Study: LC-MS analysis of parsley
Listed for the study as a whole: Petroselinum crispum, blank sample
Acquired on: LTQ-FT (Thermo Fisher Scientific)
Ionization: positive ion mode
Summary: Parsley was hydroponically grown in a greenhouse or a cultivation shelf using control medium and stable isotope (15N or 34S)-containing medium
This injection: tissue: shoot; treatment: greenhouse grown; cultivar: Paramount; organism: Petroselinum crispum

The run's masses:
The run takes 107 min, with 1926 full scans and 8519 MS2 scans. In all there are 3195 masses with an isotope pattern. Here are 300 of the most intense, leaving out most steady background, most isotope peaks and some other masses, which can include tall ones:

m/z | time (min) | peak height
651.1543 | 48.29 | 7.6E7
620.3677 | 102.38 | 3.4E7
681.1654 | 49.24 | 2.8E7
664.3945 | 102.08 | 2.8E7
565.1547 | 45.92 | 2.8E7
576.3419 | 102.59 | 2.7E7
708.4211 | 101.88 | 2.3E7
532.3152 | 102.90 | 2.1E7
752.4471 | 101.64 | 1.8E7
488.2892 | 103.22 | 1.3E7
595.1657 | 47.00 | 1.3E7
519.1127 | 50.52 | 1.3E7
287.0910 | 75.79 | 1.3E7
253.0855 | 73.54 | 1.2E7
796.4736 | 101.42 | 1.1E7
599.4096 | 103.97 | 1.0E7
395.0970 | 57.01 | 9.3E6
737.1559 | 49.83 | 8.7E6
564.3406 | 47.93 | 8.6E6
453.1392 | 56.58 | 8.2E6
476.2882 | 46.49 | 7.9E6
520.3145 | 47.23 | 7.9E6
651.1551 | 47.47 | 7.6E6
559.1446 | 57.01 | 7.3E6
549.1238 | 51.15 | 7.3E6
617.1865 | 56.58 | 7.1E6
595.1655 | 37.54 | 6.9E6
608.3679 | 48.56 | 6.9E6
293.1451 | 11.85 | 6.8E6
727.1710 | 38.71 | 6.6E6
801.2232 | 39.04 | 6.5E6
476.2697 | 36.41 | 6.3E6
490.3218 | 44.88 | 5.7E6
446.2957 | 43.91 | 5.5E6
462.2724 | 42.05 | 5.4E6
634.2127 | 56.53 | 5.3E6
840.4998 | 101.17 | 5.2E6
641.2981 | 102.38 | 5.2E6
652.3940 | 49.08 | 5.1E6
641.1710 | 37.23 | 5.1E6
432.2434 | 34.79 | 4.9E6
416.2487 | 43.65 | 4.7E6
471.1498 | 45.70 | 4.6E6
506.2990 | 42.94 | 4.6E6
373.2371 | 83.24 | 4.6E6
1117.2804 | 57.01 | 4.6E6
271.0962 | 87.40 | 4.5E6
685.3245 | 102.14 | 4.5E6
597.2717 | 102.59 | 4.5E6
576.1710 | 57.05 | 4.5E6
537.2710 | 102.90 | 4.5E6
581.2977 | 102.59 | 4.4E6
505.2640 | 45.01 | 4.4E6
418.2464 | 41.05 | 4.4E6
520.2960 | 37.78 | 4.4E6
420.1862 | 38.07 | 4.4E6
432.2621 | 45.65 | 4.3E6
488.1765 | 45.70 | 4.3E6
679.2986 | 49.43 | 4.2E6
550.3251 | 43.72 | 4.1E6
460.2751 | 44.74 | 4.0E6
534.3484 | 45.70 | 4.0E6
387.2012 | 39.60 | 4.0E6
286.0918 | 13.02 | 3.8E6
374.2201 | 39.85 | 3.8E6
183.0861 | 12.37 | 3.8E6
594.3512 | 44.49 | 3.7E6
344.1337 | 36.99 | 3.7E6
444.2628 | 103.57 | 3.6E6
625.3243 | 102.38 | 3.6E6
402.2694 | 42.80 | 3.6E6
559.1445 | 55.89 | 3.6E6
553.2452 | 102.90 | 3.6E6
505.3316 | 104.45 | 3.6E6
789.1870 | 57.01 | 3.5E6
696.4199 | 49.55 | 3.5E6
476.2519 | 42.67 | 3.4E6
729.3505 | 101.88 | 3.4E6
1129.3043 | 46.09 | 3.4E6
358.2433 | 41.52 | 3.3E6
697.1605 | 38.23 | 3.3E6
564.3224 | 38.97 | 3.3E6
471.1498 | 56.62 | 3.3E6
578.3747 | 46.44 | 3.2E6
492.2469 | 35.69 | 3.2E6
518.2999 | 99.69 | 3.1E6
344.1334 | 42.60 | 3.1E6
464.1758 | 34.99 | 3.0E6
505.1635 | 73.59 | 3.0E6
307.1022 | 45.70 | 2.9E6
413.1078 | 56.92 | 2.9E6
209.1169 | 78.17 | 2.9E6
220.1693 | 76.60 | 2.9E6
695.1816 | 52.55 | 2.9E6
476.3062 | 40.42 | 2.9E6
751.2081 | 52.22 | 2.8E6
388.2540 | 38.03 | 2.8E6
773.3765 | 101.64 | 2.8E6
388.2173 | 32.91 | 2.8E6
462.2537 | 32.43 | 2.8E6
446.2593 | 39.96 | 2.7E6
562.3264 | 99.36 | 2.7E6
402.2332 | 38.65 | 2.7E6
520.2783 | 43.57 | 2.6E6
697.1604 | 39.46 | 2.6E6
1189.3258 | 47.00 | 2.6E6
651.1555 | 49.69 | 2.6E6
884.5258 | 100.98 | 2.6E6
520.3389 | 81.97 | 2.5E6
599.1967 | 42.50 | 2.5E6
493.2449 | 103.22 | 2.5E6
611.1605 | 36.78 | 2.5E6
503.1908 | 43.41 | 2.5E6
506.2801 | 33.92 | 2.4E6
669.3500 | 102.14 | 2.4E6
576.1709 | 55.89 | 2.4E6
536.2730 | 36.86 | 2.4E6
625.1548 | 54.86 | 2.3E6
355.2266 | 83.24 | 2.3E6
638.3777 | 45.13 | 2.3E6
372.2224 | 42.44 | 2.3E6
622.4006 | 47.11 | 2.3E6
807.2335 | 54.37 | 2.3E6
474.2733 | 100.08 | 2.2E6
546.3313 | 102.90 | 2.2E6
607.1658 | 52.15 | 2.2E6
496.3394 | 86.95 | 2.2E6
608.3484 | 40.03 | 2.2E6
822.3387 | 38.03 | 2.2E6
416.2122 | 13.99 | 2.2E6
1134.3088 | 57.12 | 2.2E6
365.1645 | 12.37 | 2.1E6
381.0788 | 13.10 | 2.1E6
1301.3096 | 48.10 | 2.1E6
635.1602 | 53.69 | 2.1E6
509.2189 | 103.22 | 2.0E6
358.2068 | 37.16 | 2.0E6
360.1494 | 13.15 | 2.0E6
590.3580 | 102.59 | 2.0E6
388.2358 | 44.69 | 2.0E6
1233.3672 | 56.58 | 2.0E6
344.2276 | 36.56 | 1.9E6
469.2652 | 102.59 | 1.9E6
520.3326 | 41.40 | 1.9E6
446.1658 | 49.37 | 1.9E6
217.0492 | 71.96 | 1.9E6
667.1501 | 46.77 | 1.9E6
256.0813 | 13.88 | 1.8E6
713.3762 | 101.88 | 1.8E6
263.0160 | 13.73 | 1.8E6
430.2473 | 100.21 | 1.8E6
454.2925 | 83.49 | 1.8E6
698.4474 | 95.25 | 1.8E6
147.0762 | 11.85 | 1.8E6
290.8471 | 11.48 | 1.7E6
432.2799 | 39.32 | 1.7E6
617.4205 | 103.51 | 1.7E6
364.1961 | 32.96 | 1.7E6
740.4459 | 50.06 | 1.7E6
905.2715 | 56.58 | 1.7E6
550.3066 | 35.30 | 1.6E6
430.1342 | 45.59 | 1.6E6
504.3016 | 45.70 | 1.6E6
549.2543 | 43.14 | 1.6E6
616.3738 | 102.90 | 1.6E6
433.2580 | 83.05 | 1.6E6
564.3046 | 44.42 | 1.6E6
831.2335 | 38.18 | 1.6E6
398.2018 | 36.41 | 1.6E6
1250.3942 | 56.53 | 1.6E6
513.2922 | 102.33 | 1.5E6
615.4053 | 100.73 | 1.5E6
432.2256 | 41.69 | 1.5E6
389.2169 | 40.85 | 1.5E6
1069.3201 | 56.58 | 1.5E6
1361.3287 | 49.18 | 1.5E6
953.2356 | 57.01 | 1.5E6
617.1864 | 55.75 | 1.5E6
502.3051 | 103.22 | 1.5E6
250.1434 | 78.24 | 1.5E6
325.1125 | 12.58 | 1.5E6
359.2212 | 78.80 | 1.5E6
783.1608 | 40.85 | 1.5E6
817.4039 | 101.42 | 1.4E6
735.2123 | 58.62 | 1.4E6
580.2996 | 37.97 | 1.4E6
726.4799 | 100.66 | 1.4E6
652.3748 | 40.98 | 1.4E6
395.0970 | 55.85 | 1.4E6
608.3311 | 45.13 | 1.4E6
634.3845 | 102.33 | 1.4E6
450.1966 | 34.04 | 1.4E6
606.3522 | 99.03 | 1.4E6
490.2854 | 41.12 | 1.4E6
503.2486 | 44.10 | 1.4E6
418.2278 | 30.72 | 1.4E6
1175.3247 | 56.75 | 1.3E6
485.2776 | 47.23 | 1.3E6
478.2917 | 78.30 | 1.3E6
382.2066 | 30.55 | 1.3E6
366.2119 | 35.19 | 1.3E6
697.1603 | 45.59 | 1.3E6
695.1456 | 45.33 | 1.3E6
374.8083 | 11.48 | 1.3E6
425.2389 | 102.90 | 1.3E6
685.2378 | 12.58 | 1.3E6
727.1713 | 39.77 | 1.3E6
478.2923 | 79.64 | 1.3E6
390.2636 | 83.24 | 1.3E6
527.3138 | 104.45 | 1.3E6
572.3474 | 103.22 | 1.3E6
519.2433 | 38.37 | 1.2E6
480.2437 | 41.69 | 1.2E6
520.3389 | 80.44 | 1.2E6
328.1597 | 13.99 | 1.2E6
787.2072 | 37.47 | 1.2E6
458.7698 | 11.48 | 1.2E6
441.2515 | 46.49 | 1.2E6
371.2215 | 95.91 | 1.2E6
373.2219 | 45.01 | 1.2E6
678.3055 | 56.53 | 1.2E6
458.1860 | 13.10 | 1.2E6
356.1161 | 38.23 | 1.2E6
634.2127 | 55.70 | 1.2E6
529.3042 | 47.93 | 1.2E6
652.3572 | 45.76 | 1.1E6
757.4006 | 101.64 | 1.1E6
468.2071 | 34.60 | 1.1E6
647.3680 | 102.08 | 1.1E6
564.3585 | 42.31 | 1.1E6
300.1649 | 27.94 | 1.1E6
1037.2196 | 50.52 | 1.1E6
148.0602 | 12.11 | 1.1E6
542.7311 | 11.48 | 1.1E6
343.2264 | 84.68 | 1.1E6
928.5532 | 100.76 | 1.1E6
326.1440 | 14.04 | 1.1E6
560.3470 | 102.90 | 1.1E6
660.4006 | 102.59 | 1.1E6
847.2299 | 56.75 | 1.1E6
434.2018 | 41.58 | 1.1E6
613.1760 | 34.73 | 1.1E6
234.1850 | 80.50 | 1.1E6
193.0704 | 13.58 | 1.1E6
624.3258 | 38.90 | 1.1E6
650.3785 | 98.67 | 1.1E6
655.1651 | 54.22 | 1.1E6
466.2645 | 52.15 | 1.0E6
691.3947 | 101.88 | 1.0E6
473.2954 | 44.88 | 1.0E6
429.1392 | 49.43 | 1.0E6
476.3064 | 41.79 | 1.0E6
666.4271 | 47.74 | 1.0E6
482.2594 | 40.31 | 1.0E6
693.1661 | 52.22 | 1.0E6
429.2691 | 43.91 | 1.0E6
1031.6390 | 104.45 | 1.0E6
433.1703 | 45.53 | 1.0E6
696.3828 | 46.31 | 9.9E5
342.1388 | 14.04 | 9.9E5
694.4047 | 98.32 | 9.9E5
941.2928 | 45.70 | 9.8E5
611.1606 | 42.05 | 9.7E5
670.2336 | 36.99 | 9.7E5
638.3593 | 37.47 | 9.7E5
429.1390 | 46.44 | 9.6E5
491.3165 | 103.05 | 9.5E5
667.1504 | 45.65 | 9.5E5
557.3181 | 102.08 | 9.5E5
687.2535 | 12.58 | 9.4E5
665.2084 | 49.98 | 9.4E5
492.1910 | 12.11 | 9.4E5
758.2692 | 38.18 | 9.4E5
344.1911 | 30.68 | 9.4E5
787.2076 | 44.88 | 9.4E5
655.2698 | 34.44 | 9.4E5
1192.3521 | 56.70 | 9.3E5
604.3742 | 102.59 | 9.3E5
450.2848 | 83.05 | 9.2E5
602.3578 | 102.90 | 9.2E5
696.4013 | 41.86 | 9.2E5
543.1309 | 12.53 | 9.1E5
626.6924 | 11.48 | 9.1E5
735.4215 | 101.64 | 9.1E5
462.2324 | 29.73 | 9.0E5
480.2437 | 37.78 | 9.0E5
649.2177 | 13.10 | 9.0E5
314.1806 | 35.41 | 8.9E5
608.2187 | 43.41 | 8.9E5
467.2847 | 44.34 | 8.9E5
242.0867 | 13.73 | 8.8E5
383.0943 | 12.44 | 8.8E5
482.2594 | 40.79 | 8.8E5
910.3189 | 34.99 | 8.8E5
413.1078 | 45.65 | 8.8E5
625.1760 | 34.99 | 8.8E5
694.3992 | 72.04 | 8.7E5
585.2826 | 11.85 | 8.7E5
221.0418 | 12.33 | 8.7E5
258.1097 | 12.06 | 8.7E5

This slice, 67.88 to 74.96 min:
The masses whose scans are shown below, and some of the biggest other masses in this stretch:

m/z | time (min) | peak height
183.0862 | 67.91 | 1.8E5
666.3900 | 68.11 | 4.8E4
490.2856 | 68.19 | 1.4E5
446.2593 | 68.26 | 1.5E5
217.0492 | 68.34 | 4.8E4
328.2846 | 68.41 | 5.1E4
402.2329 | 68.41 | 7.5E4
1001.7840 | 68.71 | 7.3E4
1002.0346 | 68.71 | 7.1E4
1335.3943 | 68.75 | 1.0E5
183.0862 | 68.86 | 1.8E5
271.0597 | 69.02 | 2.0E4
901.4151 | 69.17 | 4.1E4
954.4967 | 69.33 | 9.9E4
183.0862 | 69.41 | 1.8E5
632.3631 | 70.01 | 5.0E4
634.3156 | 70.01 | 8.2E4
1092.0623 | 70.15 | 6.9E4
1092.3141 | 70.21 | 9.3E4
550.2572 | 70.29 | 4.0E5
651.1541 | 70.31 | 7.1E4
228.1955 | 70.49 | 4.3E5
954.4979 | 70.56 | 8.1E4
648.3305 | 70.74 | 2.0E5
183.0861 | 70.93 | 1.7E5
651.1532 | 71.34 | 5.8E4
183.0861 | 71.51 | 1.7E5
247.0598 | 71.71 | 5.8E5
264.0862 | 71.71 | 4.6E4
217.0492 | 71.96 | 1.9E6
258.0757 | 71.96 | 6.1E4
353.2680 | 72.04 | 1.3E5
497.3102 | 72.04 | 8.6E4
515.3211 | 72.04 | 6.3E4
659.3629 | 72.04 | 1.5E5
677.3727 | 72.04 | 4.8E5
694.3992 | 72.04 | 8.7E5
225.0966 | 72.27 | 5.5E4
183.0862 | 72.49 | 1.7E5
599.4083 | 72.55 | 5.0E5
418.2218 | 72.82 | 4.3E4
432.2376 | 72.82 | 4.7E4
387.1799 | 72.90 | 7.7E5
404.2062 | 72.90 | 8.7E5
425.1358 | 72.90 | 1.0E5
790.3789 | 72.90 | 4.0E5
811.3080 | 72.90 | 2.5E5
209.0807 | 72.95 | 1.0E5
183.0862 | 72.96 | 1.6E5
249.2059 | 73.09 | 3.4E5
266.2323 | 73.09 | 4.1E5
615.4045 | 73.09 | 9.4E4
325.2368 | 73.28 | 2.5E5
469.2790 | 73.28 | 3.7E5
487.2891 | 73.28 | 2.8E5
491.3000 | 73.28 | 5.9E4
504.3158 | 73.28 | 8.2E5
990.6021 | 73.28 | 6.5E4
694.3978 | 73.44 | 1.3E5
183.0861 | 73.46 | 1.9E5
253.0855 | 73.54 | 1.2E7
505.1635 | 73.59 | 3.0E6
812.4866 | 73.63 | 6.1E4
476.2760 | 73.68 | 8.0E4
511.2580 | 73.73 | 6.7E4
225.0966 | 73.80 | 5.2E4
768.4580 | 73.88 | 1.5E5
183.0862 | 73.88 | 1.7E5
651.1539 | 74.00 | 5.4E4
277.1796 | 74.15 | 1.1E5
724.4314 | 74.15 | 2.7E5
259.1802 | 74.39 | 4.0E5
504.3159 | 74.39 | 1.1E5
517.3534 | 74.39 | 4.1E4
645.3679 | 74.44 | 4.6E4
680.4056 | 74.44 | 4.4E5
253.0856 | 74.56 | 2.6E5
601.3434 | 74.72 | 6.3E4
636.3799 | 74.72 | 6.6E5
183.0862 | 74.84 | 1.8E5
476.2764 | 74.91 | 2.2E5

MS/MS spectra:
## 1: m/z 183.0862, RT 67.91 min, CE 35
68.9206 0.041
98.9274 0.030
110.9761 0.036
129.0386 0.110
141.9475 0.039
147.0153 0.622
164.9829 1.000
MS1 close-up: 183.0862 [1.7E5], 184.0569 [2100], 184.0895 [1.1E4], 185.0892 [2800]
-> Likely inorganic or metal-containing ion. A better scan would help confirm this.

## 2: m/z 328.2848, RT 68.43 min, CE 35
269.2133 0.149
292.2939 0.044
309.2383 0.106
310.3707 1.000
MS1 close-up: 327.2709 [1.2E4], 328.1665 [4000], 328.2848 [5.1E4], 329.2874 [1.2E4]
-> Best ion formula, uncertain: C19H38NO3+. A better scan would help confirm this. Much of the strong signal is not assigned to this ion.

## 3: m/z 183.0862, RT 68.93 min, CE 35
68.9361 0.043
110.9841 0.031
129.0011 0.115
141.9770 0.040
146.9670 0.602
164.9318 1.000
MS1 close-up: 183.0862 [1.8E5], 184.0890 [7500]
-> Best ion formula, uncertain: C6H15O6+. Much of the strong signal is not assigned to this ion.

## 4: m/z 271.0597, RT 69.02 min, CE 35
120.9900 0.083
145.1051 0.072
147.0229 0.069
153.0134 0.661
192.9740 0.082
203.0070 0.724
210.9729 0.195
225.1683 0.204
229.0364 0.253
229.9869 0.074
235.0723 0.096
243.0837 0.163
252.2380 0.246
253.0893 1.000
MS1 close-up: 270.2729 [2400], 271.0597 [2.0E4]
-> Best ion formula, uncertain: C15H11O5+. Possibly formed in the source. Much of the strong signal is not assigned to this ion.

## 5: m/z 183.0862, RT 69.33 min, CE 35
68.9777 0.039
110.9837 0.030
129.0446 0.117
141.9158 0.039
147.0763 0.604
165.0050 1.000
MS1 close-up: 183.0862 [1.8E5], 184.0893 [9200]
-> Best ion formula, uncertain: C6H15O6+. Much of the strong signal is not assigned to this ion.

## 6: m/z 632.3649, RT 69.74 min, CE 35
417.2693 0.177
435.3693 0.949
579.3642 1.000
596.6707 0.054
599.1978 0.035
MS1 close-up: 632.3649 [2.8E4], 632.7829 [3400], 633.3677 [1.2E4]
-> No confident formula. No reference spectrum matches.

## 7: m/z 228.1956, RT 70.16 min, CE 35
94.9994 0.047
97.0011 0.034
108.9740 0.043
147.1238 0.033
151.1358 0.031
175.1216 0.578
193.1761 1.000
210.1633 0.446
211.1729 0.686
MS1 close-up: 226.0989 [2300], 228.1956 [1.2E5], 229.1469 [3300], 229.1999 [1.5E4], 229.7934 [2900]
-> Best ion formula, uncertain: C13H26NO2+. Much of the strong signal is not assigned to this ion.

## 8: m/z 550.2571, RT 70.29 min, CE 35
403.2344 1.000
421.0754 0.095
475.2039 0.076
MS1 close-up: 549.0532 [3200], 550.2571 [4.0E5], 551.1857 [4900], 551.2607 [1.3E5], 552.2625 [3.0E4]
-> Candidate ion formulas, none certain: C27H40N3O7S+ 0.12. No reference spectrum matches.

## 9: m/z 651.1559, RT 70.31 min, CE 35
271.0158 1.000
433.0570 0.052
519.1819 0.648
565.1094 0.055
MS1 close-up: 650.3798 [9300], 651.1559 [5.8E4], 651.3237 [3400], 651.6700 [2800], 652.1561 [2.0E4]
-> Candidate ion formulas, none certain: C21H37N2O17P2+ 0.32. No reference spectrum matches.

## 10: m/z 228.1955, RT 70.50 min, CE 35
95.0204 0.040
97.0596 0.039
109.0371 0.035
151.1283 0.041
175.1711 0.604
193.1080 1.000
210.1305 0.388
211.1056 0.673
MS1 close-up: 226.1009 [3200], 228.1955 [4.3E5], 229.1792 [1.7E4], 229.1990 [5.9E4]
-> Best ion formula, uncertain: C13H26NO2+. Much of the strong signal is not assigned to this ion.

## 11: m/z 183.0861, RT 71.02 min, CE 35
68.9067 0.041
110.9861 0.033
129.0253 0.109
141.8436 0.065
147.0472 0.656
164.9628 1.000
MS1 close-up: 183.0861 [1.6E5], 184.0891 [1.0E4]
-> Best ion formula, uncertain: C6H15O6+. A better scan would help confirm this. Much of the strong signal is not assigned to this ion.

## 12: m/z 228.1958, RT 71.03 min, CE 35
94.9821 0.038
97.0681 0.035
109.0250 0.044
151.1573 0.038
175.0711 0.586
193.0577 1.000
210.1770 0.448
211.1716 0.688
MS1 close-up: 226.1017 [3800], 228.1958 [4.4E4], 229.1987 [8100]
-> Best ion formula, uncertain: C13H26NO2+. Much of the strong signal is not assigned to this ion.

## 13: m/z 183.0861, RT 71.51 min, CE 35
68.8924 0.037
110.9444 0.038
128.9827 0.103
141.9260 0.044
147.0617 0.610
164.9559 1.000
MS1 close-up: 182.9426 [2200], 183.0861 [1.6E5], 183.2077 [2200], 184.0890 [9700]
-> Best ion formula, uncertain: C6H15O6+. A better scan would help confirm this. Much of the strong signal is not assigned to this ion.

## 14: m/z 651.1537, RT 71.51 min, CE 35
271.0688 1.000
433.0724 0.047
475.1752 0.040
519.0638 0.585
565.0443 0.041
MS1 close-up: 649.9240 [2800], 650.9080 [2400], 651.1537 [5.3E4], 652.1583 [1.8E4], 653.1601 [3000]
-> Candidate ion formulas, none certain: C23H32N4O16P+ 0.11. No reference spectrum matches.

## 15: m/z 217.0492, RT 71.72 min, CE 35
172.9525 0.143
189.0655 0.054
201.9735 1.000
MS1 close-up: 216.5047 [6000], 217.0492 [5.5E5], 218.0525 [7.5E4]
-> Composition C12H9O4+; not identified further. A better scan would help confirm this. Much of the strong signal is not assigned to this ion.

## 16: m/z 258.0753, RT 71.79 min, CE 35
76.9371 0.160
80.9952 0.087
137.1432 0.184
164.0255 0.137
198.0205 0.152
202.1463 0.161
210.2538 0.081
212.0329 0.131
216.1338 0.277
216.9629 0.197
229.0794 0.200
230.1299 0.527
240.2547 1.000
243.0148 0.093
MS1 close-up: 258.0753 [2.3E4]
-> Losses from the precursor: C2H6O to 212.0329. No confident formula. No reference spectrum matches.

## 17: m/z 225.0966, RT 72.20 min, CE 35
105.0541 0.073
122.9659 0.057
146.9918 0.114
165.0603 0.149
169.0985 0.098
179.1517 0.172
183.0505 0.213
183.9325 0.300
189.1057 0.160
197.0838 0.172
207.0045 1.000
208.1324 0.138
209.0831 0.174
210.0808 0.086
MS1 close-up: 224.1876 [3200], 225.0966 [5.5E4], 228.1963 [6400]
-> Losses from the precursor: C3H6 to 183.0505. No confident formula. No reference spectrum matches.

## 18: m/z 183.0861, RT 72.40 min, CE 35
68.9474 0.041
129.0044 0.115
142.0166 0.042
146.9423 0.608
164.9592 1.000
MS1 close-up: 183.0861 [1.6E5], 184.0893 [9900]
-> Best ion formula, uncertain: C6H15O6+. Much of the strong signal is not assigned to this ion.

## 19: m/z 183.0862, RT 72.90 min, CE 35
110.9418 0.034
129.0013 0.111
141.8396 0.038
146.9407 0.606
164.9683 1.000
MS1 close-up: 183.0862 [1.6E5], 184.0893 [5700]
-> Best ion formula, uncertain: C6H15O6+. Much of the strong signal is not assigned to this ion.

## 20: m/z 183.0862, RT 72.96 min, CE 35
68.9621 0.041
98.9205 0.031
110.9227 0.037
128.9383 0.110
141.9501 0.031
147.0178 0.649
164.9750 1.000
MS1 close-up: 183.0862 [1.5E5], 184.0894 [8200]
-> Best ion formula, uncertain: C6H15O6+. Much of the strong signal is not assigned to this ion.

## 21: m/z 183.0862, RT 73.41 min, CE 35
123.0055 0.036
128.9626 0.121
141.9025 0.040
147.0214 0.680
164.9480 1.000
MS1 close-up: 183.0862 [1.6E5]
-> Best ion formula, uncertain: C6H15O6+. Much of the strong signal is not assigned to this ion.

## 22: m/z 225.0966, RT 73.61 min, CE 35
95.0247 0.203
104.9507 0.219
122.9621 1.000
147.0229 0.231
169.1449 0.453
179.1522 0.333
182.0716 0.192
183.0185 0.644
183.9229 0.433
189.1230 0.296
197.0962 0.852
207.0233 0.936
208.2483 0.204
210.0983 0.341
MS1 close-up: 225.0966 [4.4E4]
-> No confident formula. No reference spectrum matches.

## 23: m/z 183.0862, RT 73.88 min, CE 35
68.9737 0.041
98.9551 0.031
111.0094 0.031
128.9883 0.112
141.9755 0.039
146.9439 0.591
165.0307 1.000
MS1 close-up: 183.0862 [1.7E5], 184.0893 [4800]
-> Best ion formula, uncertain: C6H15O6+. Much of the strong signal is not assigned to this ion.

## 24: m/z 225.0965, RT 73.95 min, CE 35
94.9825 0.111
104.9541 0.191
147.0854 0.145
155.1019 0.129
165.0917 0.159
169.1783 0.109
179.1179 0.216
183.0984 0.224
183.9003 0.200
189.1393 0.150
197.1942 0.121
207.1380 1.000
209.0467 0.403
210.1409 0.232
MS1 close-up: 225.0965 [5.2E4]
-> No confident formula. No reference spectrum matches.

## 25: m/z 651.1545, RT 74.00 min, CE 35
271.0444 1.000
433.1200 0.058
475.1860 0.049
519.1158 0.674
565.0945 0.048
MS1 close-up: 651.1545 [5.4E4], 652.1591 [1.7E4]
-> Candidate ion formulas, none certain: C23H32N4O16P+ 0.09. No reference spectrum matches.

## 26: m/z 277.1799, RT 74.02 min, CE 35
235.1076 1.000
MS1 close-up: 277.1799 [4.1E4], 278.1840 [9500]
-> Best ion formula, uncertain: C17H25O3+. A better scan would help confirm this. Much of the strong signal is not assigned to this ion.

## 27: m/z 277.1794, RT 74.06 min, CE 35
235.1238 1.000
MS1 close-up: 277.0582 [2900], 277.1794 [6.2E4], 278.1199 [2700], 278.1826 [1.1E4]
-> Best ion formula, uncertain: C17H25O3+. A better scan would help confirm this. Much of the strong signal is not assigned to this ion.

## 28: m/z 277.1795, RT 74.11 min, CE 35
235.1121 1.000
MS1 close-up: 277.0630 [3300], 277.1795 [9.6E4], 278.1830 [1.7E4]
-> Best ion formula, uncertain: C17H25O3+. A better scan would help confirm this. Much of the strong signal is not assigned to this ion.

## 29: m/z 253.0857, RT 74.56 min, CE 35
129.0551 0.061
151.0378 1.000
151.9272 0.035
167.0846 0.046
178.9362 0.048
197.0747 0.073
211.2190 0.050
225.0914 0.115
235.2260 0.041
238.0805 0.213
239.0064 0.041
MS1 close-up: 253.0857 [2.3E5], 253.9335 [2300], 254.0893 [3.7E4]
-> Losses from the precursor: CO to 225.0914. No confident formula. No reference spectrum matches.

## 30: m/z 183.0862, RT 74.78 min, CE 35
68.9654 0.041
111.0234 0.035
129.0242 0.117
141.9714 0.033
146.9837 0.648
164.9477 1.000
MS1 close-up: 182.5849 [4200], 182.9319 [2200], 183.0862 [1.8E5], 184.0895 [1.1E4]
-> Best ion formula, uncertain: C6H15O6+. A better scan would help confirm this. Much of the strong signal is not assigned to this ion.

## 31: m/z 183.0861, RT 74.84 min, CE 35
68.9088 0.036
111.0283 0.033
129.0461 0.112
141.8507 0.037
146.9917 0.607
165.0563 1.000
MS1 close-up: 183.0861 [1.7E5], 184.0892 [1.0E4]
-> Best ion formula, uncertain: C6H15O6+. Much of the strong signal is not assigned to this ion.

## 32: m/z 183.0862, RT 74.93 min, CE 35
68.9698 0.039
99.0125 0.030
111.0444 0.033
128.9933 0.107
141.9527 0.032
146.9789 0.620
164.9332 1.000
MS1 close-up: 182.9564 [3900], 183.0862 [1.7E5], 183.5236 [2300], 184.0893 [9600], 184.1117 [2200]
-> Best ion formula, uncertain: C6H15O6+. Much of the strong signal is not assigned to this ion.

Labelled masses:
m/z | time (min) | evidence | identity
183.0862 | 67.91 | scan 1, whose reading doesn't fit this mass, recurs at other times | unassigned (perhaps background, or a peak's tail)
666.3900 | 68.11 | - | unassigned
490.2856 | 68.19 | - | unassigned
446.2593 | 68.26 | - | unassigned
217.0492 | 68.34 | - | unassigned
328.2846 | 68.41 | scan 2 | tentatively C19H38NO3+ (the spectrum may be mixed)
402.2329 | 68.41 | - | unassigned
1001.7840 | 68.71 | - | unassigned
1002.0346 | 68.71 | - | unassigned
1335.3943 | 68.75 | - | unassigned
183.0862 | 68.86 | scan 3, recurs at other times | tentatively C6H15O6+ (the spectrum may be mixed) (perhaps background, or a peak's tail)
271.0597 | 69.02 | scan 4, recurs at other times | tentatively C15H11O5+ (the spectrum may be mixed) (perhaps background, or a peak's tail)
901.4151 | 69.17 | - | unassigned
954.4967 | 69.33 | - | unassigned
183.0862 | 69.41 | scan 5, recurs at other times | tentatively C6H15O6+ (the spectrum may be mixed) (perhaps background, or a peak's tail)
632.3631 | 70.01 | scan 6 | unassigned
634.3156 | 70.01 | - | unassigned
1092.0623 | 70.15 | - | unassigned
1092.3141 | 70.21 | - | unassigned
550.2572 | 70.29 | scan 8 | unassigned
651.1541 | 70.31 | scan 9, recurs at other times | unassigned (perhaps background, or a peak's tail)
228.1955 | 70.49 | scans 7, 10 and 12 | tentatively C13H26NO2+ (the spectrum may be mixed)
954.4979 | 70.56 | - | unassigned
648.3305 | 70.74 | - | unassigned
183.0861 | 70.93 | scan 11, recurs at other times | tentatively C6H15O6+ (the spectrum may be mixed) (perhaps background, or a peak's tail)
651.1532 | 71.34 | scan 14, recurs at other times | unassigned (perhaps background, or a peak's tail)
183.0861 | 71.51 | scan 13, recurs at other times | tentatively C6H15O6+ (the spectrum may be mixed) (perhaps background, or a peak's tail)
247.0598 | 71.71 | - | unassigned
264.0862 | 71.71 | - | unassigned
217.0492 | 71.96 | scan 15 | probably C12H9O4+ (the spectrum may be mixed)
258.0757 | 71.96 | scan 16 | unassigned
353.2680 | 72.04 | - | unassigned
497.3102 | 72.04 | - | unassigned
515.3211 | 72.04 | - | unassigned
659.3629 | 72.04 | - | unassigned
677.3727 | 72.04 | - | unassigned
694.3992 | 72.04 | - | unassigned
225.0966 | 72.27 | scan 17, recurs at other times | unassigned (perhaps background, or a peak's tail)
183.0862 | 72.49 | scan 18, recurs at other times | tentatively C6H15O6+ (the spectrum may be mixed) (perhaps background, or a peak's tail)
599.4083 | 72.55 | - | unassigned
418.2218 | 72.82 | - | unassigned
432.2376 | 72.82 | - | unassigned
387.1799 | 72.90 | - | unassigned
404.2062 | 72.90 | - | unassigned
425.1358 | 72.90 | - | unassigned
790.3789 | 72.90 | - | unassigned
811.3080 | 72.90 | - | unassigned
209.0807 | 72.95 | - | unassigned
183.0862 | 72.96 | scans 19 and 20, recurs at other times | tentatively C6H15O6+ (the spectrum may be mixed) (perhaps background, or a peak's tail)
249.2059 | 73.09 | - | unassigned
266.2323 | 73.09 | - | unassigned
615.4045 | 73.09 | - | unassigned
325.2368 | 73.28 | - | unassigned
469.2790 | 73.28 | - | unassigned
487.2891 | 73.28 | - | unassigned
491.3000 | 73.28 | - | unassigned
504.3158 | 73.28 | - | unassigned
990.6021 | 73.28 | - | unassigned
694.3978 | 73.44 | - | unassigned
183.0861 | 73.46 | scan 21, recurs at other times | tentatively C6H15O6+ (the spectrum may be mixed) (perhaps background, or a peak's tail)
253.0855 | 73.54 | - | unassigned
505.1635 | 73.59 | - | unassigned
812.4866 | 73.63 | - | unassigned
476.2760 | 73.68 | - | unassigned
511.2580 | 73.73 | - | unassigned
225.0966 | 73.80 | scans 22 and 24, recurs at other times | unassigned (perhaps background, or a peak's tail)
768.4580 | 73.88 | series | likely a PEG-type polymer or detergent, in a series with steps of C2H4O
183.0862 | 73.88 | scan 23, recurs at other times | tentatively C6H15O6+ (the spectrum may be mixed) (perhaps background, or a peak's tail)
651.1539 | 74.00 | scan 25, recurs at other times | unassigned (perhaps background, or a peak's tail)
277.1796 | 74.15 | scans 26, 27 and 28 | tentatively C17H25O3+ (the spectrum may be mixed)
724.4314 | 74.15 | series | likely a PEG-type polymer or detergent, in a series with steps of C2H4O
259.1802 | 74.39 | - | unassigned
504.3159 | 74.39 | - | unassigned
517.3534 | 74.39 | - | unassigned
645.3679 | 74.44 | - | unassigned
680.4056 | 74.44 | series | likely a PEG-type polymer or detergent, in a series with steps of C2H4O
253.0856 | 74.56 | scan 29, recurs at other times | unassigned (perhaps background, or a peak's tail)
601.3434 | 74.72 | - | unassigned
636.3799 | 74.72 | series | likely a PEG-type polymer or detergent, in a series with steps of C2H4O
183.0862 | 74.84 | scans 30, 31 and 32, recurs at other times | tentatively C6H15O6+ (the spectrum may be mixed) (perhaps background, or a peak's tail)
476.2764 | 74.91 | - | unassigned